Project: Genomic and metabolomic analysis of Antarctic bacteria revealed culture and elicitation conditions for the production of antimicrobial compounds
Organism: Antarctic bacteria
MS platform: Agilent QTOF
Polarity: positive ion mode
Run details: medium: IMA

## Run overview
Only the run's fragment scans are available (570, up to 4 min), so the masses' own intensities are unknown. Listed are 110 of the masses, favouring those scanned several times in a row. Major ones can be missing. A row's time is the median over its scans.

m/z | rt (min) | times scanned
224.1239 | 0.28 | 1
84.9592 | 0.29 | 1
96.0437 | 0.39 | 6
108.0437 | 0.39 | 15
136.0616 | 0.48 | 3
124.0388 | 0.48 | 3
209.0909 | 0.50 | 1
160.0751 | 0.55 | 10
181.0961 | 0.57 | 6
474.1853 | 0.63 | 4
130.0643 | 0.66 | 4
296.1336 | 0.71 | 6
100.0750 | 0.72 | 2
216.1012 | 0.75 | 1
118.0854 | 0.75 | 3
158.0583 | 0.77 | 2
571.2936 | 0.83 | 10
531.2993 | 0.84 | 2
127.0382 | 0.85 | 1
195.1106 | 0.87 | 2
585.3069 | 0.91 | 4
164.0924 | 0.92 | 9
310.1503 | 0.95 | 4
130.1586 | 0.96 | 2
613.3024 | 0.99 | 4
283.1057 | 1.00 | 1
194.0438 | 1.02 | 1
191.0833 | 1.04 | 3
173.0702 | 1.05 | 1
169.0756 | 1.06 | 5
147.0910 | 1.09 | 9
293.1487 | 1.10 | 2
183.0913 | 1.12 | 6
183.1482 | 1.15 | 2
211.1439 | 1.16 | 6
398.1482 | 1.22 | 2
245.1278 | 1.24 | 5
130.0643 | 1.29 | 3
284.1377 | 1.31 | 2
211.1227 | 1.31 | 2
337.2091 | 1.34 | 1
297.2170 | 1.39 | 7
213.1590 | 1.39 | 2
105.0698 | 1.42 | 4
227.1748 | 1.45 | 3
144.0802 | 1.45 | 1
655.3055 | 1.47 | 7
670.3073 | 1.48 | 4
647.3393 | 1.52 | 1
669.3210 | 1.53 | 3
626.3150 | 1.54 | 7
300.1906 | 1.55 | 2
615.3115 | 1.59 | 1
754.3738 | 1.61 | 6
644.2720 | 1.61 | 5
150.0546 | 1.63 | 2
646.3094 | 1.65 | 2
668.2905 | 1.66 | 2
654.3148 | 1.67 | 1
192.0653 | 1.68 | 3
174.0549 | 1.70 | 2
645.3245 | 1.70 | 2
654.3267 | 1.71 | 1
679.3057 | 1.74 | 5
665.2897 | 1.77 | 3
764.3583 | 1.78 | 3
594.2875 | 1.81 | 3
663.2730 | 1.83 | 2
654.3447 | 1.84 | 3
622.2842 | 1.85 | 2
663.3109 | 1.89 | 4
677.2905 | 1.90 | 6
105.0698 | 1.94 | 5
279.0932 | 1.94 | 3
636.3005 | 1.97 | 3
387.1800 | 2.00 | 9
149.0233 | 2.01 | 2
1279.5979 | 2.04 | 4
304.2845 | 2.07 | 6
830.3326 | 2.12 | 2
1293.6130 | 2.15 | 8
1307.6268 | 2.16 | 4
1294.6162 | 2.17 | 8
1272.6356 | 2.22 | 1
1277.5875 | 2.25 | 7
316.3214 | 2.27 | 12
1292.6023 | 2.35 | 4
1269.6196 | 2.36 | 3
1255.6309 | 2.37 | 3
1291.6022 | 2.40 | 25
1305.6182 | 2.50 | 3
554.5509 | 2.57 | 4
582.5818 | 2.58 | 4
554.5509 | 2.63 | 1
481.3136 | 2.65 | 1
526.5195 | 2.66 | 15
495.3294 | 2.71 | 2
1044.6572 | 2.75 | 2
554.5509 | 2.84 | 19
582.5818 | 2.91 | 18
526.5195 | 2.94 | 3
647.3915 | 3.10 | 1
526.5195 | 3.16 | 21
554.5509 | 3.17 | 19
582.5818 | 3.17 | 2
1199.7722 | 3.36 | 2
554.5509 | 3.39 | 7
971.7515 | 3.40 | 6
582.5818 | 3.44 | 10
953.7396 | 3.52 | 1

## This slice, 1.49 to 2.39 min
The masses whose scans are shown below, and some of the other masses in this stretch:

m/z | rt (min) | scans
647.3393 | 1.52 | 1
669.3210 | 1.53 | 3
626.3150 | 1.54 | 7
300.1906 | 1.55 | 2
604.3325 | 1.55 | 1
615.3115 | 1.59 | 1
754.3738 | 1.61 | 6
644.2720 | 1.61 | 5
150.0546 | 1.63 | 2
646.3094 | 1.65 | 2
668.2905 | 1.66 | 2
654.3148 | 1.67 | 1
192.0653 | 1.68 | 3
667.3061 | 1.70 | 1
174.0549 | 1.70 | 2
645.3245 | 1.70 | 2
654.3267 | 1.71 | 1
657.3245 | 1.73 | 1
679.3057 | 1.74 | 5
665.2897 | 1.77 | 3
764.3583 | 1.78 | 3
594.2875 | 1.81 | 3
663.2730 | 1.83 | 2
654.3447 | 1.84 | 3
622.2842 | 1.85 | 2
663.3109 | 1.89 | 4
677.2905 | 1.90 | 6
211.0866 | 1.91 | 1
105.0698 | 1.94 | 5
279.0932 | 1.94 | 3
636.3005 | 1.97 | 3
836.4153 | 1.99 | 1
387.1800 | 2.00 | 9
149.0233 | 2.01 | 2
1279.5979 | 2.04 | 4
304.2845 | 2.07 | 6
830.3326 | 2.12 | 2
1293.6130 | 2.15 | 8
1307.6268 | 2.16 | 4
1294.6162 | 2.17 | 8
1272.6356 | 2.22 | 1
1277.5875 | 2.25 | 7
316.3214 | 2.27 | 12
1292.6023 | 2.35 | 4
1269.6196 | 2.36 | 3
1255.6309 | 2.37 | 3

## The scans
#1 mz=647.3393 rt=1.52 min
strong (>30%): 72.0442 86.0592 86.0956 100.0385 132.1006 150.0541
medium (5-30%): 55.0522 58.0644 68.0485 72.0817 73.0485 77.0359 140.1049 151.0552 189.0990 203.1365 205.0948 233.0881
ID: Small ions: 86.0956 C5H12N+, 86.0592 C4H8NO+, 72.0817 C4H10N+, 72.0442 C3H6NO+, 58.0644 C3H8N+. Formula: undetermined. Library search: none.

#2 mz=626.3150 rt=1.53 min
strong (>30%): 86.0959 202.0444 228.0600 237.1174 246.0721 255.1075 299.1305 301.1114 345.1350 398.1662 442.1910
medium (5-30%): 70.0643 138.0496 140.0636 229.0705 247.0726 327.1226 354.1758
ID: Small ions: 86.0959 C5H12N+, 70.0643 C4H8N+. Formula: undetermined. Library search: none.

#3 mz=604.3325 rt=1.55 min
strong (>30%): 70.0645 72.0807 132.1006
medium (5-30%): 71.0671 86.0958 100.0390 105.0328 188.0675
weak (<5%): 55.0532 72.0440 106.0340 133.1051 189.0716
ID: Tentative composition C30H46N5O8+. Estimated probability 0.51.
Annotated peaks: 55.0532 C4H7+; 70.0645 C4H8N+; 72.0440 C3H6NO+; 72.0807 C4H10N+; 86.0958 C5H12N+; 100.0390 C4H6NO2+; 105.0328 C7H5O+; 132.1006 C6H14NO2+

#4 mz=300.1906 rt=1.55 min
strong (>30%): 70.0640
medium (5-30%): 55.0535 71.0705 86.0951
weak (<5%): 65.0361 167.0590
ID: C14H26N3O4+; most likely C14H25N3O4 as [M+H]+. No structure assigned. Estimated probability 0.83.
Structure candidates for C14H25N3O4 [M+H]+, most likely first: Pro-Ala-Ile, CCC(C)C(NC(=O)C(C)NC(=O)C1CCCN1)C(=O)O 30%; Pro-Ile-Ala, CCC(C)C(NC(=O)C1CCCN1)C(=O)NC(C)C(=O)O 13%; Ala-Pro-Ile, CCC(C)C(NC(=O)C1CCCN1C(=O)C(C)N)C(=O)O 7%; none of these 50%
Annotated peaks: 55.0535 C4H7+; 70.0640 C4H8N+; 86.0951 C5H12N+

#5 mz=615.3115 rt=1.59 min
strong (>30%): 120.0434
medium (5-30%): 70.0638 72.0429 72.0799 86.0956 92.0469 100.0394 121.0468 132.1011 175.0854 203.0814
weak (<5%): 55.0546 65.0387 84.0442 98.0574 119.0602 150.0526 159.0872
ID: Tentative composition C33H44N4NaO6+. The call may need more than this one scan. Estimated probability 0.68.
Structure candidates for C33H44N4O6 [M+Na]+, most likely first: Urobilinogen, CCC1=C(C)C(Cc2[nH]c(Cc3[nH]c(CC4NC(=O)C(C)=C4CC)c(C)c3CCC(=O)O)c(CCC(=O)O)c2C)NC1=O 35%; CCC1=C(C)C(Cc2[nH]c(Cc3[nH]c(CC4NC(=O)C(CC)=C4C)c(C)c3CCC(=O)O)c(CCC(=O)O)c2C)NC1=O 6%; none of these 59%
Annotated peaks: 65.0387 C5H5+; 70.0638 C4H8N+; 72.0799 C4H10N+; 84.0442 C4H6NO+; 86.0956 C5H12N+; 92.0469 C4H7NNa+; 100.0394 C4H6NO2+; 119.0602 C7H7N2+; 120.0434 C7H6NO+; 132.1011 C6H14NO2+; 150.0526 C6H9NNaO2+; 175.0854 C10H11N2O+

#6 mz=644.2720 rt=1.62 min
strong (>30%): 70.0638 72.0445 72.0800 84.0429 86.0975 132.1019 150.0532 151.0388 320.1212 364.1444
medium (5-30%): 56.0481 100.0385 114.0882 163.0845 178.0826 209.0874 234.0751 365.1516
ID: Small ions: 86.0975 C5H12N+, 72.0800 C4H10N+, 72.0445 C3H6NO+, 70.0638 C4H8N+, 56.0481 C3H6N+. Formula: undetermined. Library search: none.

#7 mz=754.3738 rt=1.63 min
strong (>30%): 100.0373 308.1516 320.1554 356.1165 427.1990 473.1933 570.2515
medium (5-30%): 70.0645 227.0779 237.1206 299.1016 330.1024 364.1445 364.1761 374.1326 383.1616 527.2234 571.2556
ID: Small ions: 70.0645 C4H8N+. Formula: undetermined. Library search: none.

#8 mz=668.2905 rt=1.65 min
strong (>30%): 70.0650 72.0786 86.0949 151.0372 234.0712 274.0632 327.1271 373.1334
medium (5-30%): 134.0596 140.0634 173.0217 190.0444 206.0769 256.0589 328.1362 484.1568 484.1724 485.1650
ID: Small ions: 86.0949 C5H12N+, 70.0650 C4H8N+. Candidate ion formulas, none certain: C33H50NO9S2+, score 0.14. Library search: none.

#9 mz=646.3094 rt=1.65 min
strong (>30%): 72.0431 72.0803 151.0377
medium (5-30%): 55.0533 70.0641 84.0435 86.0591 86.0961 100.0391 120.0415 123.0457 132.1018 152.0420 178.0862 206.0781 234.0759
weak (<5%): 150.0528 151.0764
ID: Small ions: 100.0391 C4H6NO2+, 86.0961 C5H12N+, 86.0591 C4H8NO+, 72.0803 C4H10N+, 72.0431 C3H6NO+, 70.0641 C4H8N+, 55.0533 C4H7+. Formula: undetermined. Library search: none.

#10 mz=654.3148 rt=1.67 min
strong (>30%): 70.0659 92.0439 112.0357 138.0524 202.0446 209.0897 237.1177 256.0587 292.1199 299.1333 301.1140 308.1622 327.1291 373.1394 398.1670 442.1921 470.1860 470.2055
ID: Small ions: 70.0659 C4H8N+. Formula: undetermined. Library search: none.

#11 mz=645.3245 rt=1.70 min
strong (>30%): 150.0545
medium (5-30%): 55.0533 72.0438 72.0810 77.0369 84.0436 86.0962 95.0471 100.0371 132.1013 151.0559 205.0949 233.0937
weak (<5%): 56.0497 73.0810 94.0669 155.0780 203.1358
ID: Small ions: 86.0962 C5H12N+, 72.0810 C4H10N+, 72.0438 C3H6NO+, 55.0533 C4H7+. Formula: undetermined. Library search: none.

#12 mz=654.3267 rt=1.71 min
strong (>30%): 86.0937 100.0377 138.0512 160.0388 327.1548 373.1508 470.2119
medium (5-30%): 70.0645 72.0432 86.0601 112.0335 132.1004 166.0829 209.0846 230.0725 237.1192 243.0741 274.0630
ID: Small ions: 86.0601 C4H8NO+, 72.0432 C3H6NO+, 70.0645 C4H8N+. Candidate ion formulas, none certain: C36H48NO10+, score 0.09. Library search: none.

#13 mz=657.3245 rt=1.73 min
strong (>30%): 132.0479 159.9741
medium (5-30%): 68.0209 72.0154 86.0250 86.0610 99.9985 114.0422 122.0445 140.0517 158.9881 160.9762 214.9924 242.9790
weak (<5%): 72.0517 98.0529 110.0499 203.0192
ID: Small ions: 86.0610 C4H8NO+, 86.0250 C3H4NO2+. Formula: undetermined. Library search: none.

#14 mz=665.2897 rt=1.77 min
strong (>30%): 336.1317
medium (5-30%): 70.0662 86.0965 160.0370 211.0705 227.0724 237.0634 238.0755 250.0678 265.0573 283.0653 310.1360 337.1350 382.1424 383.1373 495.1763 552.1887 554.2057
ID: Small ions: 86.0965 C5H12N+, 70.0662 C4H8N+. Formula: undetermined. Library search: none.

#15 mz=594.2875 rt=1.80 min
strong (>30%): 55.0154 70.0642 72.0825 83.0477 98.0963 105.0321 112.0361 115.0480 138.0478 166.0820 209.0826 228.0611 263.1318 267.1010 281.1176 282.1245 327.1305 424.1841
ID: Small ions: 98.0963 C6H12N+, 70.0642 C4H8N+. Formula: undetermined. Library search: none.

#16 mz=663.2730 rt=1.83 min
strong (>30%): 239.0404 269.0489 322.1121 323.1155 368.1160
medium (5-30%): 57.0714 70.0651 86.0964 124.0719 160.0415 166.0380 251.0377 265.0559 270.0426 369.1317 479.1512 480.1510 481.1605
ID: Small ions: 86.0964 C5H12N+, 70.0651 C4H8N+. Formula: undetermined. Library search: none.

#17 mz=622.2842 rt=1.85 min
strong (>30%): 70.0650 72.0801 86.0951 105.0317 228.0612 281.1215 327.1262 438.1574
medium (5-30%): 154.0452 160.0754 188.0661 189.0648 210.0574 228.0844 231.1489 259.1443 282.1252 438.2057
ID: Small ions: 86.0951 C5H12N+, 72.0801 C4H10N+, 70.0650 C4H8N+. Formula: undetermined. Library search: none.

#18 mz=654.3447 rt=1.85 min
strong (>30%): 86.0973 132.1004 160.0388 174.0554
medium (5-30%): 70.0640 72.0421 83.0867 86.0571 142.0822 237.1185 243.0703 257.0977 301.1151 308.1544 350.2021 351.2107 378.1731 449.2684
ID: Small ions: 86.0973 C5H12N+, 83.0867 C6H11+, 70.0640 C4H8N+. Formula: undetermined. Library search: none.

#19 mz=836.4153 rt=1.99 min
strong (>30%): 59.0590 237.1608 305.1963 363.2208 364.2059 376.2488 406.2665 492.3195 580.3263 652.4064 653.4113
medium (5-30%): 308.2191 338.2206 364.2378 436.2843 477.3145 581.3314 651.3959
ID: Small ions: 59.0590 C2H7N2+. Formula: undetermined. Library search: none.

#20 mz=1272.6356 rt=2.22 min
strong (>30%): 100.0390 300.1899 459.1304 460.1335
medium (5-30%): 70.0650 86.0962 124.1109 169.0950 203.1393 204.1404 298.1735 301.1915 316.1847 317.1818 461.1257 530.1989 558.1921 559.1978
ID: C62H87N12O17+; most likely C62H86N12O17 as [M+H]+. No structure assigned. Estimated probability 0.81. Class: Peptidomimetics. The selected precursor is its M+1 isotope peak.

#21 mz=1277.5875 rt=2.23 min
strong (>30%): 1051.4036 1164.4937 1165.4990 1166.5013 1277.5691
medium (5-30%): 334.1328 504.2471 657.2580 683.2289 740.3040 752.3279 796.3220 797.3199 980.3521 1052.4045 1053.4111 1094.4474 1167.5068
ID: Tentative composition C61H82N12NaO17+. Estimated probability 0.59.

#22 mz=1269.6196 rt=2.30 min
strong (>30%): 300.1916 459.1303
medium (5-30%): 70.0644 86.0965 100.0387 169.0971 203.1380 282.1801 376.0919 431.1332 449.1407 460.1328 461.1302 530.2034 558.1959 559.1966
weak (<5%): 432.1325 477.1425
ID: Tentative composition C60H86N12NaO17+. Another ion of the same compound would help confirm this. Estimated probability 0.64.
Annotated peaks: 70.0644 C4H8N+; 86.0965 C5H12N+; 100.0387 C4H6NO2+

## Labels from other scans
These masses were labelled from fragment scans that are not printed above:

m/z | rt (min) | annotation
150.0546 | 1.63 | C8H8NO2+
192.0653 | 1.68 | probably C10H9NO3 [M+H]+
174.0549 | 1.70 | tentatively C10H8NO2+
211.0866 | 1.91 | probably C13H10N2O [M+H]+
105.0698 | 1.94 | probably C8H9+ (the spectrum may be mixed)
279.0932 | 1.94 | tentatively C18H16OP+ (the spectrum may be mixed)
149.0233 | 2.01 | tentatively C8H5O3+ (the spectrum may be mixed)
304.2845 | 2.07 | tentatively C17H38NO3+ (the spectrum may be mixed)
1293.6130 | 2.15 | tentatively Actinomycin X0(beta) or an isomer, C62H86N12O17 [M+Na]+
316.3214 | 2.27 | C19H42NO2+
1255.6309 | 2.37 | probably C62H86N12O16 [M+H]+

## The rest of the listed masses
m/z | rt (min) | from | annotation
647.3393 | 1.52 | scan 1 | unknown
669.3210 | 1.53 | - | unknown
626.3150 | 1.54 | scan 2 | unknown
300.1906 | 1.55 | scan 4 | probably C14H25N3O4 [M+H]+
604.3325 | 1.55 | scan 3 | tentatively C30H46N5O8+
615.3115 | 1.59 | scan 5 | tentatively C33H44N4NaO6+
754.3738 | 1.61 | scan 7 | unknown
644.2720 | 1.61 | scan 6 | unknown
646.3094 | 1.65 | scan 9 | unknown
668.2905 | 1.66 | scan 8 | unknown
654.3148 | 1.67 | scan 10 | unknown
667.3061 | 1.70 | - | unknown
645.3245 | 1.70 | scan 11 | unknown
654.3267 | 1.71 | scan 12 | unknown
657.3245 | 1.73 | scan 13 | unknown
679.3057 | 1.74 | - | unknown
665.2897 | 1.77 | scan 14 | unknown
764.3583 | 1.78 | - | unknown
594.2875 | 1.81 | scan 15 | unknown
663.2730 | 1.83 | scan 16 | unknown
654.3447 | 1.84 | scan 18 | unknown
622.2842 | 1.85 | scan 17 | unknown
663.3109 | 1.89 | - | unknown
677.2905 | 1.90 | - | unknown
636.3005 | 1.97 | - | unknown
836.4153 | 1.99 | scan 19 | unknown
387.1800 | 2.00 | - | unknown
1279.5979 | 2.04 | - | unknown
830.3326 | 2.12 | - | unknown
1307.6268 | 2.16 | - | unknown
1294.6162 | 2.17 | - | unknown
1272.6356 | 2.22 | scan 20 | perhaps an isotope peak of C62H87N12O17+
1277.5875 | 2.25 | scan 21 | tentatively C61H82N12NaO17+
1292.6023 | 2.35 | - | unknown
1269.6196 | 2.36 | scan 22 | tentatively C60H86N12NaO17+